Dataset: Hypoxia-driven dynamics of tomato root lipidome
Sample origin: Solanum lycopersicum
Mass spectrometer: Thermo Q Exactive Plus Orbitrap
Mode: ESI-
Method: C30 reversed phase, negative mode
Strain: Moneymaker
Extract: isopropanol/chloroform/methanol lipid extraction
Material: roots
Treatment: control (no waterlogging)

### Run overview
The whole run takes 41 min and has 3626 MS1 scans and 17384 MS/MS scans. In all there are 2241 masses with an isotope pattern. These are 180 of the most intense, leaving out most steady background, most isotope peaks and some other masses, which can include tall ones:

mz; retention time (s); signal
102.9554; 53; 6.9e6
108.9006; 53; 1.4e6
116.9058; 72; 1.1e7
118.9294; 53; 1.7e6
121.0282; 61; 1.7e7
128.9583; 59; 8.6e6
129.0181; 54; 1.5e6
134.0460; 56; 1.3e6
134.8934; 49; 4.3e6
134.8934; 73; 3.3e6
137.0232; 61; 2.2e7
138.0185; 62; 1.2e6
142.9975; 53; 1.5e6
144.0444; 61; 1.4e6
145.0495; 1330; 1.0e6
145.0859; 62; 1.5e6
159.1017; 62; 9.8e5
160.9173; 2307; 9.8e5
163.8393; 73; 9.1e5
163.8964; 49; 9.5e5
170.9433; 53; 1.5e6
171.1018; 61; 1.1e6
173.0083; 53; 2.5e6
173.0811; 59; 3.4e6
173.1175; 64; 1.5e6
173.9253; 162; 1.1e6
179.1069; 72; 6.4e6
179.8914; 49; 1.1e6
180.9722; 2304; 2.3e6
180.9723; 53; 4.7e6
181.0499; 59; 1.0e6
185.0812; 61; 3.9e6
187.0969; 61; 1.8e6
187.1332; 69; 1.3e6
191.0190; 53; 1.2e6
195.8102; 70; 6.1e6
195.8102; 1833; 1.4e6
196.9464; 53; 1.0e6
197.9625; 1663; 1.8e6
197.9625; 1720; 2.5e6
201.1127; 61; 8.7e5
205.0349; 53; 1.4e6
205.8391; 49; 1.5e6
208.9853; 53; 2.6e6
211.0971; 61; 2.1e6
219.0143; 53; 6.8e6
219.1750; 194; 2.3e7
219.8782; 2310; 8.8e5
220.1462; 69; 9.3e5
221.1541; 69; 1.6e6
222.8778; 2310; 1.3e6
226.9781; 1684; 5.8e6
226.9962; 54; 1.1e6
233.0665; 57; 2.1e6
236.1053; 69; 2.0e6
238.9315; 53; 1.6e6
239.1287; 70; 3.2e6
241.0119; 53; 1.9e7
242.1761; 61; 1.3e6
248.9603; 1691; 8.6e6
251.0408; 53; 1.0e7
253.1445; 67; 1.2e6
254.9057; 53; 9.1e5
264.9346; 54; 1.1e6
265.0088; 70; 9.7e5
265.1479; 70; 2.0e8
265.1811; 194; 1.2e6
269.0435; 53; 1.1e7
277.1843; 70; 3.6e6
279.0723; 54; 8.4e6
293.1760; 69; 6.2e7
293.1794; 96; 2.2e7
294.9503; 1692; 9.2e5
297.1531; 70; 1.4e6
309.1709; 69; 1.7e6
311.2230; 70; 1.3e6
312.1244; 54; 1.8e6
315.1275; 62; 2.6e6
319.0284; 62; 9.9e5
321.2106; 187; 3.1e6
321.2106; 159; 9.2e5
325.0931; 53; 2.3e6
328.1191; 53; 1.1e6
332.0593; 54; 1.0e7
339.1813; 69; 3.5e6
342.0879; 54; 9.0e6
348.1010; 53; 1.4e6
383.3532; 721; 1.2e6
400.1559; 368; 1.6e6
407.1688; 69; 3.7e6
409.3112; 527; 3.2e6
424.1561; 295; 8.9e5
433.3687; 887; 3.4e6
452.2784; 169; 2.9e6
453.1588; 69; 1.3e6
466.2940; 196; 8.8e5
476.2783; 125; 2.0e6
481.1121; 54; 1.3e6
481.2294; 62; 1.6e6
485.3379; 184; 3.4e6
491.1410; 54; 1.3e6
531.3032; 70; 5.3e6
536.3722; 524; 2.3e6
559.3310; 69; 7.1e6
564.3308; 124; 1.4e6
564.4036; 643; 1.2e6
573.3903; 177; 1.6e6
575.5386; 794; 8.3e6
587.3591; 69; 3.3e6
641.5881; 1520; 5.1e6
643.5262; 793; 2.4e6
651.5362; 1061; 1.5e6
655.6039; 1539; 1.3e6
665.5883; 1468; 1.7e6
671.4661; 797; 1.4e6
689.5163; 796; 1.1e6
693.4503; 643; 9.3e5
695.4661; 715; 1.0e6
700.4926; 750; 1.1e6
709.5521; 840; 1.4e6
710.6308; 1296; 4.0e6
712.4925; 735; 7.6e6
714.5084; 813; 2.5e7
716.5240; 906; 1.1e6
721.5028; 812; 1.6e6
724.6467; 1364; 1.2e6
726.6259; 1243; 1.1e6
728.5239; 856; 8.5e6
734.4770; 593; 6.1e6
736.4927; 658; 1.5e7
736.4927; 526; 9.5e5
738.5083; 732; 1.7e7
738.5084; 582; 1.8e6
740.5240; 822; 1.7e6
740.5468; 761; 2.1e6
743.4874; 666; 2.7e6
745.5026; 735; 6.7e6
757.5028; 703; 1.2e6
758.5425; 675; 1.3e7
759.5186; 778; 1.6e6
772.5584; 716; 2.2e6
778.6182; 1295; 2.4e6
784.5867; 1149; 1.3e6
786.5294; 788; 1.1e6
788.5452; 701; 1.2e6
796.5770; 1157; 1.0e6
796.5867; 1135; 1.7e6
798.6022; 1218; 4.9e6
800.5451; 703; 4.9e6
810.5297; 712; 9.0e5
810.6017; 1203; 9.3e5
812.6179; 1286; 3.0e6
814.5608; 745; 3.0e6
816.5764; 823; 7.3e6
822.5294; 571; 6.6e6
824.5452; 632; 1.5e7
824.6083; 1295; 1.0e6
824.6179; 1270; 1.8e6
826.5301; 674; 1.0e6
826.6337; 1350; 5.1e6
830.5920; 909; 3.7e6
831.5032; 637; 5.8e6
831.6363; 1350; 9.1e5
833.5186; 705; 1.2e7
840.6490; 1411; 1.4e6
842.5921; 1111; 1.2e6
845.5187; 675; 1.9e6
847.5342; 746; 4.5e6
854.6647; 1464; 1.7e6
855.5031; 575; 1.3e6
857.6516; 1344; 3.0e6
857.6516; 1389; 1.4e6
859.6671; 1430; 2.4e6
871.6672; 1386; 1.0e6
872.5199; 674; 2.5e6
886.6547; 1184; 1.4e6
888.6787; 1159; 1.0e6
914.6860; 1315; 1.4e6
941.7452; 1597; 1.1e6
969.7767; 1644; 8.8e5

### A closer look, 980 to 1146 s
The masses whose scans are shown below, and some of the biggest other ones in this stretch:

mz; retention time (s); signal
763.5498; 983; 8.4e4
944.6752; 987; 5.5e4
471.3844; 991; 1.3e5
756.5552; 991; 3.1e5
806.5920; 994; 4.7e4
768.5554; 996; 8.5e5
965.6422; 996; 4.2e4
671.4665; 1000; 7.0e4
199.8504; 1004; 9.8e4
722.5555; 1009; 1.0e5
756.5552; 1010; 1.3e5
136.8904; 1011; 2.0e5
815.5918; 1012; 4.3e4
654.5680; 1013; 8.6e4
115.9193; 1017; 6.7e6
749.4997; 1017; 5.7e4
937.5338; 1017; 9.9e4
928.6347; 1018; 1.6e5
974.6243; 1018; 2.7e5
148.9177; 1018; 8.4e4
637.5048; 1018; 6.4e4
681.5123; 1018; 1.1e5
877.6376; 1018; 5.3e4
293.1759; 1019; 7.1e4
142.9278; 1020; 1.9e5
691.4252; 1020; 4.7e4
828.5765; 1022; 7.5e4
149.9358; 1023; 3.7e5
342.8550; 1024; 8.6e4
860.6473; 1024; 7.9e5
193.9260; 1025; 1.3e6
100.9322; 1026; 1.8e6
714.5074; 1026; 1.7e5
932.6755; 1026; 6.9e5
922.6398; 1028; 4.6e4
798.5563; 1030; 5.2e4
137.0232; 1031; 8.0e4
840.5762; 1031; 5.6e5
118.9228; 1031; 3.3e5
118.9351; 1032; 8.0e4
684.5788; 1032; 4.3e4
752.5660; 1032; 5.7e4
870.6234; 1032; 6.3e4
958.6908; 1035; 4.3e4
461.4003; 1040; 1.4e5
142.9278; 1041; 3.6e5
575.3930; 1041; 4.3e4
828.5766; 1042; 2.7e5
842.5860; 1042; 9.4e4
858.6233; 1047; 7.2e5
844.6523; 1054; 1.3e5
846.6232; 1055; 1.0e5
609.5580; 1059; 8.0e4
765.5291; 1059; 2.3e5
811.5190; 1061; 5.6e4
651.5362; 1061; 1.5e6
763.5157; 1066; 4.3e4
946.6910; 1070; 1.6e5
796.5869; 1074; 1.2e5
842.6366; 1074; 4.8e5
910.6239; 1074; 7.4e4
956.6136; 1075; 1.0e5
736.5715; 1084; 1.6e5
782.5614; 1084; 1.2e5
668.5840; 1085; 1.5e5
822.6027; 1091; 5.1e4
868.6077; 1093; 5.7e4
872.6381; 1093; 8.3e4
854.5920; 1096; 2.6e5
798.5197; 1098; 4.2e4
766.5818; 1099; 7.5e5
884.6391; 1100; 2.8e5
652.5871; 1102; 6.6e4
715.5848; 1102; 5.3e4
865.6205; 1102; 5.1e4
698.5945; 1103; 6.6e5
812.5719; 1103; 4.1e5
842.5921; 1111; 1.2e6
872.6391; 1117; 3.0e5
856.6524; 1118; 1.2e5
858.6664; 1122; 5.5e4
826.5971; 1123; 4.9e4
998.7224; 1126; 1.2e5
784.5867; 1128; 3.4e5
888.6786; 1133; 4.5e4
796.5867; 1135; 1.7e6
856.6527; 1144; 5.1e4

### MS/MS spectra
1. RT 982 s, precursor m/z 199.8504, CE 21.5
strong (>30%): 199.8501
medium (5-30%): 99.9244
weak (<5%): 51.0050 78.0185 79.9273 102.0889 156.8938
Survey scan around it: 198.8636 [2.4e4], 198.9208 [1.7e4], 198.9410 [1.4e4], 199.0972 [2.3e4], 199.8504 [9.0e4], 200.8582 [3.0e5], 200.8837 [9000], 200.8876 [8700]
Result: Reads as inorganic or metal-containing ion. This scan alone may not settle the call.

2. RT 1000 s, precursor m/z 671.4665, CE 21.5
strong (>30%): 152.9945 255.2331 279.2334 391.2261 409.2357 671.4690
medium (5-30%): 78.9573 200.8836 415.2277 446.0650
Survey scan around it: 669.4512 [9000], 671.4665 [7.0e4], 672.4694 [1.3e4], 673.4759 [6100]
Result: phosphatidic acid; PA 16:0_18:2; C37H69O8P; [M-H]-. Chain lengths come from the fragments; sn-positions and double-bond positions are open.
Annotated peaks:
671.4690 C37H68O8P- precursor
409.2357 C19H38O7P-
391.2261 C19H36O6P-
279.2334 C18H31O2-
255.2331 C16H31O2-

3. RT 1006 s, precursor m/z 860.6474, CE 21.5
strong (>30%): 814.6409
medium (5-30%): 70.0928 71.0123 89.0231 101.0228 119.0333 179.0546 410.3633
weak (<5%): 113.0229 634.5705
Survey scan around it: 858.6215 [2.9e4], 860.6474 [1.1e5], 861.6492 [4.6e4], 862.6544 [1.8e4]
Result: Composition C47H90NO12-; not identified further. Class: Sphingolipids.
Annotated peaks:
814.6409 C46H88NO10- (CH2O2 lost)
410.3633 C25H48NO3-

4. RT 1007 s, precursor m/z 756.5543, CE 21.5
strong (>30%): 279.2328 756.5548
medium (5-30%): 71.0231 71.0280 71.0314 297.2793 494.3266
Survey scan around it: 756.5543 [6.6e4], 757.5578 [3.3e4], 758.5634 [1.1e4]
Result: C42H79NO8P-; most likely C42H80NO8P as [M-H]-. No structure assigned. Class: Glycerophospholipids.
Annotated peaks:
756.5548 C42H79NO8P- precursor
297.2793 C19H37O2-
279.2328 C18H31O2-

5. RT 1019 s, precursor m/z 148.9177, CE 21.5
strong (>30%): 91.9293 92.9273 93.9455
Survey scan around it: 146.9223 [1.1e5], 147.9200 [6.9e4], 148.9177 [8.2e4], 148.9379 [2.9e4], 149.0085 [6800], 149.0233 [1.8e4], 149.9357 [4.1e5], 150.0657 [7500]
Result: Reads as inorganic or metal-containing ion.

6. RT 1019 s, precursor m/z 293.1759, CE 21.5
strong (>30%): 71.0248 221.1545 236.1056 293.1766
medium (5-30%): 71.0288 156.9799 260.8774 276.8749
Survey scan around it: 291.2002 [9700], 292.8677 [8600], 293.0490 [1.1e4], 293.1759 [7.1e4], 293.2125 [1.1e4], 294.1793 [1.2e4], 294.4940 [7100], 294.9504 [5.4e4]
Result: C17H25O4-; most likely C17H26O4 as [M-H]-. No structure assigned.
Annotated peaks:
293.1766 C17H25O4- precursor
236.1056 C13H16O4-•
221.1545 C14H21O2- (C3H4O2 lost)

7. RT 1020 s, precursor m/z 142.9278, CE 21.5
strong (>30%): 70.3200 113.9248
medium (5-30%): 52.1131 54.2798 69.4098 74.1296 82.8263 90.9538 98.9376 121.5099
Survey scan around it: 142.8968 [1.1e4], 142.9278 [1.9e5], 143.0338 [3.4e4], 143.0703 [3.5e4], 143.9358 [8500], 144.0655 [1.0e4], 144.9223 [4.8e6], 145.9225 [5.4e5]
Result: Reads as inorganic or metal-containing ion. This scan alone may not settle the call.

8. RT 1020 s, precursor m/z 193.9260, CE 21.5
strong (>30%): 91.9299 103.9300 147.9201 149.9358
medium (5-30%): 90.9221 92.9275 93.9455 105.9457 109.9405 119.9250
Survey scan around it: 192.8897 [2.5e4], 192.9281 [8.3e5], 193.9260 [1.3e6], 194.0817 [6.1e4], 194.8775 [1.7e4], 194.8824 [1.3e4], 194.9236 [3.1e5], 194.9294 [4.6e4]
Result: Reads as inorganic or metal-containing ion.

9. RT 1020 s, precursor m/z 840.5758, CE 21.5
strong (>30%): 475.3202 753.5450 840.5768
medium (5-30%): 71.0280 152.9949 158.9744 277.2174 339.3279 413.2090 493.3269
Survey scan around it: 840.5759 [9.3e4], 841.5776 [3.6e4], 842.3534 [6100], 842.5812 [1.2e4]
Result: C46H83NO10P-; most likely C46H84NO10P as [M-H]-. No structure assigned. Class: Glycerophospholipids.
Annotated peaks:
840.5768 C46H83NO10P- precursor
753.5450 C43H78O8P- (C3H5NO2 lost)
475.3202 C25H48O6P-
413.2090 C21H34O6P-
277.2174 C18H29O2-
152.9949 C3H6O5P-

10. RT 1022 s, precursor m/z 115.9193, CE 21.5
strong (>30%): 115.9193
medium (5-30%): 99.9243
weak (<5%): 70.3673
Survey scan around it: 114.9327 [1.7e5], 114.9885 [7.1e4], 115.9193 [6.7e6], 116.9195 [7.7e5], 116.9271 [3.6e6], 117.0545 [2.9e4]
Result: Reads as inorganic or metal-containing ion. This scan alone may not settle the call.

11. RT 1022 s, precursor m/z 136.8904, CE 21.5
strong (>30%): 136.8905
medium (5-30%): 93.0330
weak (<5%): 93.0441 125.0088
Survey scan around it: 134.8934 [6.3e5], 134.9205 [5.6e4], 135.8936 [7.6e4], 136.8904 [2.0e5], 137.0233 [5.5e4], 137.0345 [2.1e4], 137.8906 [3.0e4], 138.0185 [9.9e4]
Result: Reads as inorganic or metal-containing ion. This scan alone may not settle the call.

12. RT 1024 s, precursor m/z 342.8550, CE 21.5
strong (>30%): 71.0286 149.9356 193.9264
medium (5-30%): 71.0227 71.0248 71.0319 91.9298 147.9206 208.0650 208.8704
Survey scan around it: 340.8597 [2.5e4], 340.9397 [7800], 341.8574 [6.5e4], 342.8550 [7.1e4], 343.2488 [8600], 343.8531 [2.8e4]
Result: Reads as inorganic or metal-containing ion.

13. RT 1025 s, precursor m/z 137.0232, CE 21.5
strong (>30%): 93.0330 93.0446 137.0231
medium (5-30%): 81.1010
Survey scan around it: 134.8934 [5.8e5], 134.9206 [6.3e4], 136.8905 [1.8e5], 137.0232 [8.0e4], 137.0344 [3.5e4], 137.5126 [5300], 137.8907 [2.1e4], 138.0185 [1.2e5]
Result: Reads as inorganic or metal-containing ion. This scan alone may not settle the call. The spectrum may be mixed.

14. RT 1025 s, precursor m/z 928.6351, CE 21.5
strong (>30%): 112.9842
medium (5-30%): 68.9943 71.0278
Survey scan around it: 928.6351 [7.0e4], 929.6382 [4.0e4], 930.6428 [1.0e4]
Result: Ion formula probably C48H91NNaO14-. Another ion of the same compound would help confirm this.

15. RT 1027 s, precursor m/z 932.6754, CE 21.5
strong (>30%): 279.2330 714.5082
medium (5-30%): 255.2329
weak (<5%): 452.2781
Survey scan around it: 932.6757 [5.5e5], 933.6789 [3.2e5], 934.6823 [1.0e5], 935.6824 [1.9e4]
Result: Ion formula probably C54H95NO9P-.
Annotated peaks:
714.5082 C39H73NO8P-
452.2781 C21H43NO7P-
279.2330 C18H31O2-
255.2329 C16H31O2-

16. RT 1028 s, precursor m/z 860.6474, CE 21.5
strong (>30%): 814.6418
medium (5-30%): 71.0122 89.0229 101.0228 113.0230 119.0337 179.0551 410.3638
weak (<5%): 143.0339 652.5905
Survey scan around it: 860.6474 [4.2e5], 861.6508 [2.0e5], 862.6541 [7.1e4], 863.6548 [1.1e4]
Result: Composition C47H90NO12-; not identified further. Class: Sphingolipids.
Annotated peaks:
814.6418 C46H88NO10- (CH2O2 lost)
410.3638 C25H48NO3-
179.0551 C6H11O6-

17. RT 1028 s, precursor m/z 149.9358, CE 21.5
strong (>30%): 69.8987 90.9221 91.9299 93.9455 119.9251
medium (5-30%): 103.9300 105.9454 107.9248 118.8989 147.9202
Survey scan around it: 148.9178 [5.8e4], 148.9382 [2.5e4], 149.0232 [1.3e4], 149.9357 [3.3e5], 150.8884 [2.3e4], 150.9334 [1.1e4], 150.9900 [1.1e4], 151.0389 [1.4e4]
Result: Reads as inorganic or metal-containing ion.

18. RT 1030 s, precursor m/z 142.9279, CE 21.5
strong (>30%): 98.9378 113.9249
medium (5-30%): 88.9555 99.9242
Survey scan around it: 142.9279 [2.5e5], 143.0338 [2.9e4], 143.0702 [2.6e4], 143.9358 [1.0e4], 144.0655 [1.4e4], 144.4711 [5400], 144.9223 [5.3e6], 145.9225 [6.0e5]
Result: Reads as inorganic or metal-containing ion.

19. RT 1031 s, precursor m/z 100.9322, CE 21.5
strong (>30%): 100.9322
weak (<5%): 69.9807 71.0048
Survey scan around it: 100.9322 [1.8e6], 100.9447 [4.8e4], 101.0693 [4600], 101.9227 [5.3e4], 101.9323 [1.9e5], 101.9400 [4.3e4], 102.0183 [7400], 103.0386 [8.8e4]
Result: Reads as inorganic or metal-containing ion. This scan alone may not settle the call.

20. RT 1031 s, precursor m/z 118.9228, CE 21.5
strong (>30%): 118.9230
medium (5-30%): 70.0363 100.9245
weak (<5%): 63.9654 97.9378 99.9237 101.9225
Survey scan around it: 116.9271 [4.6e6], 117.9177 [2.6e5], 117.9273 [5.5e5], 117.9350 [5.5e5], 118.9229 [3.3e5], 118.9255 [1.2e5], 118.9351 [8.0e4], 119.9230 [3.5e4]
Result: Reads as inorganic or metal-containing ion. This scan alone may not settle the call.

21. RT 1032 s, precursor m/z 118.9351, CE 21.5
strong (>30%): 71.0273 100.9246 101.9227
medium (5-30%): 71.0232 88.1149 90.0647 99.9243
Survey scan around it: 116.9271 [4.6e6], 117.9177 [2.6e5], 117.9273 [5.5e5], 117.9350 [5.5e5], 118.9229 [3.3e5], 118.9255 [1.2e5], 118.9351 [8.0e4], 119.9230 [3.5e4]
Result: Reads as inorganic or metal-containing ion. This scan alone may not settle the call. The spectrum may be mixed.

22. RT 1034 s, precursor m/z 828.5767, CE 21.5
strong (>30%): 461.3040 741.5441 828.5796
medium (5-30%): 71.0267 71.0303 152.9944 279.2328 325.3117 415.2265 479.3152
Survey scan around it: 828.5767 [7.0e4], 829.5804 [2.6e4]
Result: PS 18:2_21:0, C45H84NO10P, [M-H]-; phosphatidylserine by its class-specific fragments.
Annotated peaks:
828.5796 C45H83NO10P- precursor
741.5441 C42H78O8P- (C3H5NO2 lost)
479.3152 C24H48O7P-
461.3040 C24H46O6P-
325.3117 C21H41O2-
279.2328 C18H31O2-

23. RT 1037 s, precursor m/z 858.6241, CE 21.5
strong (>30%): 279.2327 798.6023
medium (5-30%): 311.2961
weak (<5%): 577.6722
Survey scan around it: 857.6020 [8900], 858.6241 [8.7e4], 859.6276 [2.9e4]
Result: Level 3: PC 18:2_20:0 | C46H88NO8P | [M+HCOO]-. Double-bond positions are not determined.
Annotated peaks:
798.6023 C45H85NO8P- (C2H4O2 lost)
311.2961 C20H39O2-
279.2327 C18H31O2-

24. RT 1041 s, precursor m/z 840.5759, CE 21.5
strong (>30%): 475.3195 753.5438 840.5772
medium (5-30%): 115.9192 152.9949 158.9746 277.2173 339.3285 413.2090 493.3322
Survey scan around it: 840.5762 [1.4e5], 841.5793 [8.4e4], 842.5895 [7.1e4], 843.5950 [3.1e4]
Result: C46H83NO10P-; most likely C46H84NO10P as [M-H]-. No structure assigned. Class: Glycerophospholipids.
Annotated peaks:
840.5772 C46H83NO10P- precursor
753.5438 C43H78O8P- (C3H5NO2 lost)
493.3322 C28H48NO4P-•
475.3195 C25H48O6P-
413.2090 C21H34O6P-
277.2173 C18H29O2-
152.9949 C3H6O5P-

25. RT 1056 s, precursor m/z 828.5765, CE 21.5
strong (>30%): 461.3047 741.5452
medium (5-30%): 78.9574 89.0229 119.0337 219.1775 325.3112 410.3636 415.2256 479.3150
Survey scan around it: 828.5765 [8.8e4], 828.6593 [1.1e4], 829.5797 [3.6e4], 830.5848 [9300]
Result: Composition C45H83NO10P-; not identified further. Class: Glycerophospholipids.
Annotated peaks:
741.5452 C42H78O8P- (C3H5NO2 lost)
479.3150 C24H48O7P-
461.3047 C24H46O6P-
415.2256 C21H36O6P-
410.3636 C25H48NO3-
325.3112 C21H41O2-

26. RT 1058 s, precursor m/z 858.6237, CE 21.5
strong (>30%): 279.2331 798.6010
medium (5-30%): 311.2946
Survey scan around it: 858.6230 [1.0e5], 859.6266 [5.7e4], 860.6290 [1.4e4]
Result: Lipid: PC 18:2_20:0 (C46H88NO8P, [M+HCOO]-).
Annotated peaks:
798.6010 C45H85NO8P- (C2H4O2 lost)
311.2946 C20H39O2-
279.2331 C18H31O2-

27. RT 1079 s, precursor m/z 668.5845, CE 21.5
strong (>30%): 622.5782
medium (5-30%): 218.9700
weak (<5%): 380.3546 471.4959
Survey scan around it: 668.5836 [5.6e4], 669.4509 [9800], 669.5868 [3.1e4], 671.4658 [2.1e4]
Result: Composition C40H78NO6-; not identified further. Class: Sphingolipids.
Annotated peaks:
622.5782 C39H76NO4- (CH2O2 lost)

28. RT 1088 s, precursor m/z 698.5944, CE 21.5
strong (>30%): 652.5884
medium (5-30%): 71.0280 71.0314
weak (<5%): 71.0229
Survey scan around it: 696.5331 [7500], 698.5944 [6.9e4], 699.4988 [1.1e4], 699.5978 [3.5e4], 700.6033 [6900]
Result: Composition C41H80NO7-; not identified further. Class: Sphingolipids.
Annotated peaks:
652.5884 C40H78NO5- (CH2O2 lost)

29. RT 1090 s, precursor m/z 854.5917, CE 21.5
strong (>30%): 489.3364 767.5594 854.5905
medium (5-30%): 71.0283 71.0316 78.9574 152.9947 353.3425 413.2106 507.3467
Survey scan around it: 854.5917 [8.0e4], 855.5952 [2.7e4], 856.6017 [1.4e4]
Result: [M-H]- of PS 41:3, C47H86NO10P (rule-based lipid annotation). Only the total of carbons and double bonds is known.
Annotated peaks:
854.5905 C47H85NO10P- precursor
767.5594 C44H80O8P- (C3H5NO2 lost)
507.3467 C26H52O7P-
489.3364 C29H48NO3P-•
413.2106 C21H34O6P-
353.3425 C23H45O2-

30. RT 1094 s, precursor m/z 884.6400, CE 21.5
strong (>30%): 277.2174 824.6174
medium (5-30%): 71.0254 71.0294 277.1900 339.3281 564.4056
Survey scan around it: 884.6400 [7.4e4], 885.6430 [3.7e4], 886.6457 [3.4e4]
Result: phosphatidylcholine; PC 18:3_22:0; C48H90NO8P; [M+HCOO]-. Double-bond positions are not determined.
Annotated peaks:
824.6174 C47H87NO8P- (C2H4O2 lost)
277.2174 C18H29O2-

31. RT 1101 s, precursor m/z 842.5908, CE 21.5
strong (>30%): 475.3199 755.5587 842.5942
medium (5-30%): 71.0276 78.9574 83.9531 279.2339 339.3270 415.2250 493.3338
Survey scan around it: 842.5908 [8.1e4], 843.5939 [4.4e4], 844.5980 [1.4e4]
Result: Composition C46H85NO10P-; not identified further. Class: Glycerophospholipids.
Annotated peaks:
842.5942 C46H85NO10P- precursor
755.5587 C43H80O8P- (C3H5NO2 lost)
493.3338 C28H48NO4P-•
475.3199 C25H48O6P-
415.2250 C21H36O6P-
339.3270 C22H43O2-

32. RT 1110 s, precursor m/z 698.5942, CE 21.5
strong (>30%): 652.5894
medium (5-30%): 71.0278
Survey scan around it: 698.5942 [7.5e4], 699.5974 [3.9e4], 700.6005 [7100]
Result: Composition C41H80NO7-; not identified further. Class: Sphingolipids.
Annotated peaks:
652.5894 C40H78NO5- (CH2O2 lost)

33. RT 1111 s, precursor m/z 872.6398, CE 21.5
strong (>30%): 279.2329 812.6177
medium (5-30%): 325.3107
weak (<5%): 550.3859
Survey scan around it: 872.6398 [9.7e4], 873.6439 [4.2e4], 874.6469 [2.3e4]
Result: The fragments point to phosphatidylcholine: PC 18:2_21:0, C47H90NO8P, [M+HCOO]-. Chain lengths come from the fragments; sn-positions and double-bond positions are open.
Annotated peaks:
812.6177 C46H87NO8P- (C2H4O2 lost)
325.3107 C21H41O2-
279.2329 C18H31O2-

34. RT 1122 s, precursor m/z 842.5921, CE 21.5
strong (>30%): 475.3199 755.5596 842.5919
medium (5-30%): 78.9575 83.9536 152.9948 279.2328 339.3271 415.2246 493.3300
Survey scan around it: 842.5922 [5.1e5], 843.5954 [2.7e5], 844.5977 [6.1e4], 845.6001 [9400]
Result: C46H85NO10P-; most likely C46H86NO10P as [M-H]-. No structure assigned. Class: Glycerophospholipids.
Annotated peaks:
842.5919 C46H85NO10P- precursor
755.5596 C43H80O8P- (C3H5NO2 lost)
493.3300 C25H50O7P-
475.3199 C25H48O6P-
415.2246 C21H36O6P-
339.3271 C22H43O2-
279.2328 C18H31O2-
152.9948 C3H6O5P-

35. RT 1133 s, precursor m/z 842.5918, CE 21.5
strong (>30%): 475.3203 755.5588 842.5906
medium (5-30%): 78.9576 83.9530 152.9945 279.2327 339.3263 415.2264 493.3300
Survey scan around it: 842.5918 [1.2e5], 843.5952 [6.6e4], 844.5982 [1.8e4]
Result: Composition C46H85NO10P-; not identified further. Class: Glycerophospholipids.
Annotated peaks:
842.5906 C46H85NO10P- precursor
755.5588 C43H80O8P- (C3H5NO2 lost)
493.3300 C25H50O7P-
475.3203 C25H48O6P-
415.2264 C21H36O6P-
339.3263 C22H43O2-
279.2327 C18H31O2-

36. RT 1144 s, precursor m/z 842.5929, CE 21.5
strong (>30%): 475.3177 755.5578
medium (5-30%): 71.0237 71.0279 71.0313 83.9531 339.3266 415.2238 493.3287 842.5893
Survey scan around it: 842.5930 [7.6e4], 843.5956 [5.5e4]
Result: Composition C46H85NO10P-; not identified further. Class: Glycerophospholipids.
Annotated peaks:
842.5893 C46H85NO10P- precursor
755.5578 C43H80O8P- (C3H5NO2 lost)
493.3287 C25H50O7P-
339.3266 C22H43O2-

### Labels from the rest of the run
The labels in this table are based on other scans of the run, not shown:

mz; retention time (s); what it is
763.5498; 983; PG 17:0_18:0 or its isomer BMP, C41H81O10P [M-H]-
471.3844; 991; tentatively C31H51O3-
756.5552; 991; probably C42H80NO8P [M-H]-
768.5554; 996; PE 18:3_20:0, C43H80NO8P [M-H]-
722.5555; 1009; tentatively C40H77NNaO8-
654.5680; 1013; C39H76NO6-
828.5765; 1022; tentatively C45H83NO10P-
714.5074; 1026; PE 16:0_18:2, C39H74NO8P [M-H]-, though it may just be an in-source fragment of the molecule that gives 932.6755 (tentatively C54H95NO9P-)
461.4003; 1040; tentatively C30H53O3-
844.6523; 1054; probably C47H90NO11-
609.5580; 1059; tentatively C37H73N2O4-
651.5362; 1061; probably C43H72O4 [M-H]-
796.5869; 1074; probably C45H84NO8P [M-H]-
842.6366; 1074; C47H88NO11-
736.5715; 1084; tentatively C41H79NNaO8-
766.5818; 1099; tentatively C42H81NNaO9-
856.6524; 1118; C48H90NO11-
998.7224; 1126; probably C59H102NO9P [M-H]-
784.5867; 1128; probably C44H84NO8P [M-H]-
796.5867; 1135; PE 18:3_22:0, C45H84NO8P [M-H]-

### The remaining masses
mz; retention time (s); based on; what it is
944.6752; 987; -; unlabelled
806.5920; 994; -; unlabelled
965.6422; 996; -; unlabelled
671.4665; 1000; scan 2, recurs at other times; PA 16:0_18:2, C37H69O8P [M-H]- (perhaps background, or a peak's tail)
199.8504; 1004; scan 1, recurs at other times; probably an inorganic or metal-containing ion (perhaps background, or a peak's tail)
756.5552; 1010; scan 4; probably C42H80NO8P [M-H]-
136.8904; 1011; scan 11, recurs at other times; probably an inorganic or metal-containing ion (perhaps background, or a peak's tail)
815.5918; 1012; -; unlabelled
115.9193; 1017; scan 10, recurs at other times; probably an inorganic or metal-containing ion (perhaps background, or a peak's tail)
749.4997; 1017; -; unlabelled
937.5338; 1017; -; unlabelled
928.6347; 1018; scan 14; tentatively C48H91NNaO14-
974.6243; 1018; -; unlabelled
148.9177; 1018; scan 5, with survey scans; probably an isotope peak of 146.9207
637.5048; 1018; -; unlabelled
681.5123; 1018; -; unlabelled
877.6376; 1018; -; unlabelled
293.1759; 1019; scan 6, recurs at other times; probably C17H26O4 [M-H]- (perhaps background, or a peak's tail)
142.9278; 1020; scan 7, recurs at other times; probably an inorganic or metal-containing ion (perhaps background, or a peak's tail)
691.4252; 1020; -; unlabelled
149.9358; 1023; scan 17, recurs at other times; probably an inorganic or metal-containing ion (perhaps background, or a peak's tail)
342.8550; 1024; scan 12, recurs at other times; probably an inorganic or metal-containing ion (perhaps background, or a peak's tail)
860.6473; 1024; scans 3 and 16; C47H90NO12-
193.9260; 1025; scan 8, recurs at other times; probably an inorganic or metal-containing ion (perhaps background, or a peak's tail)
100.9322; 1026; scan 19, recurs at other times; probably an inorganic or metal-containing ion (perhaps background, or a peak's tail)
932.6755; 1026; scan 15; tentatively C54H95NO9P-
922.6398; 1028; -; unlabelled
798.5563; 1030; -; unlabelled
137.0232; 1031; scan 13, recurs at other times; probably an inorganic or metal-containing ion (perhaps background, or a peak's tail)
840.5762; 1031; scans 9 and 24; probably C46H84NO10P [M-H]-
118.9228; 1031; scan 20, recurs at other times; probably an inorganic or metal-containing ion (perhaps background, or a peak's tail)
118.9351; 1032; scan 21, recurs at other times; probably an inorganic or metal-containing ion (perhaps background, or a peak's tail)
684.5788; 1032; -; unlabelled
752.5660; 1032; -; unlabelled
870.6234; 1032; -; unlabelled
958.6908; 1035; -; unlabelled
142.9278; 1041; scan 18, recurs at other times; probably an inorganic or metal-containing ion (perhaps background, or a peak's tail)
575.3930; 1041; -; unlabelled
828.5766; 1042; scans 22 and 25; PS 18:2_21:0, C45H84NO10P [M-H]-
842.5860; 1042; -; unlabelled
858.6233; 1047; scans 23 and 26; PC 18:2_20:0, C46H88NO8P [M+HCOO]-
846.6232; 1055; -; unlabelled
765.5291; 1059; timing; probably [M+CF3COO]- of the molecule that gives 651.5362 (C43H72O4)
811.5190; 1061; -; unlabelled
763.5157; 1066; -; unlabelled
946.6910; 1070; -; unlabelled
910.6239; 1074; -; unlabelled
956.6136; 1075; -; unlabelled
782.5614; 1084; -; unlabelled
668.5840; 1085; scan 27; C40H78NO6-
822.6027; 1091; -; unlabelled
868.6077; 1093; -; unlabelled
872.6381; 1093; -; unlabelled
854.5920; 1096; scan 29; PS 41:3, C47H86NO10P [M-H]-
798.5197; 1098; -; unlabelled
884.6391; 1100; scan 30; PC 18:3_22:0, C48H90NO8P [M+HCOO]-
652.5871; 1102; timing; probably [M-H]- of the molecule that gives 698.5945 (C40H79NO5)
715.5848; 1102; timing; probably [M+NO3]- of the molecule that gives 698.5945 (C40H79NO5)
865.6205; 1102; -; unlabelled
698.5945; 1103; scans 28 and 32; C41H80NO7-, which with 652.5871 and 715.5848 fits [M+HCOO]- of C40H79NO5
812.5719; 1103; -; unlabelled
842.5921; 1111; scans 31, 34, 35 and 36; probably C46H86NO10P [M-H]-
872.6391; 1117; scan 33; PC 18:2_21:0, C47H90NO8P [M+HCOO]-
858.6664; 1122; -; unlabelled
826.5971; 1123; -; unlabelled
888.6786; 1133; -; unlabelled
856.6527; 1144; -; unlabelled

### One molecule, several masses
- At 1061 s, 2 masses probably come from one molecule, C43H72O4: 651.5362 [M-H]- and 765.5291 [M+CF3COO]-.
- At 1103 s, 3 masses probably come from one molecule, C40H79NO5: 698.5945 [M+HCOO]-, 652.5871 [M-H]- and 715.5848 [M+NO3]-.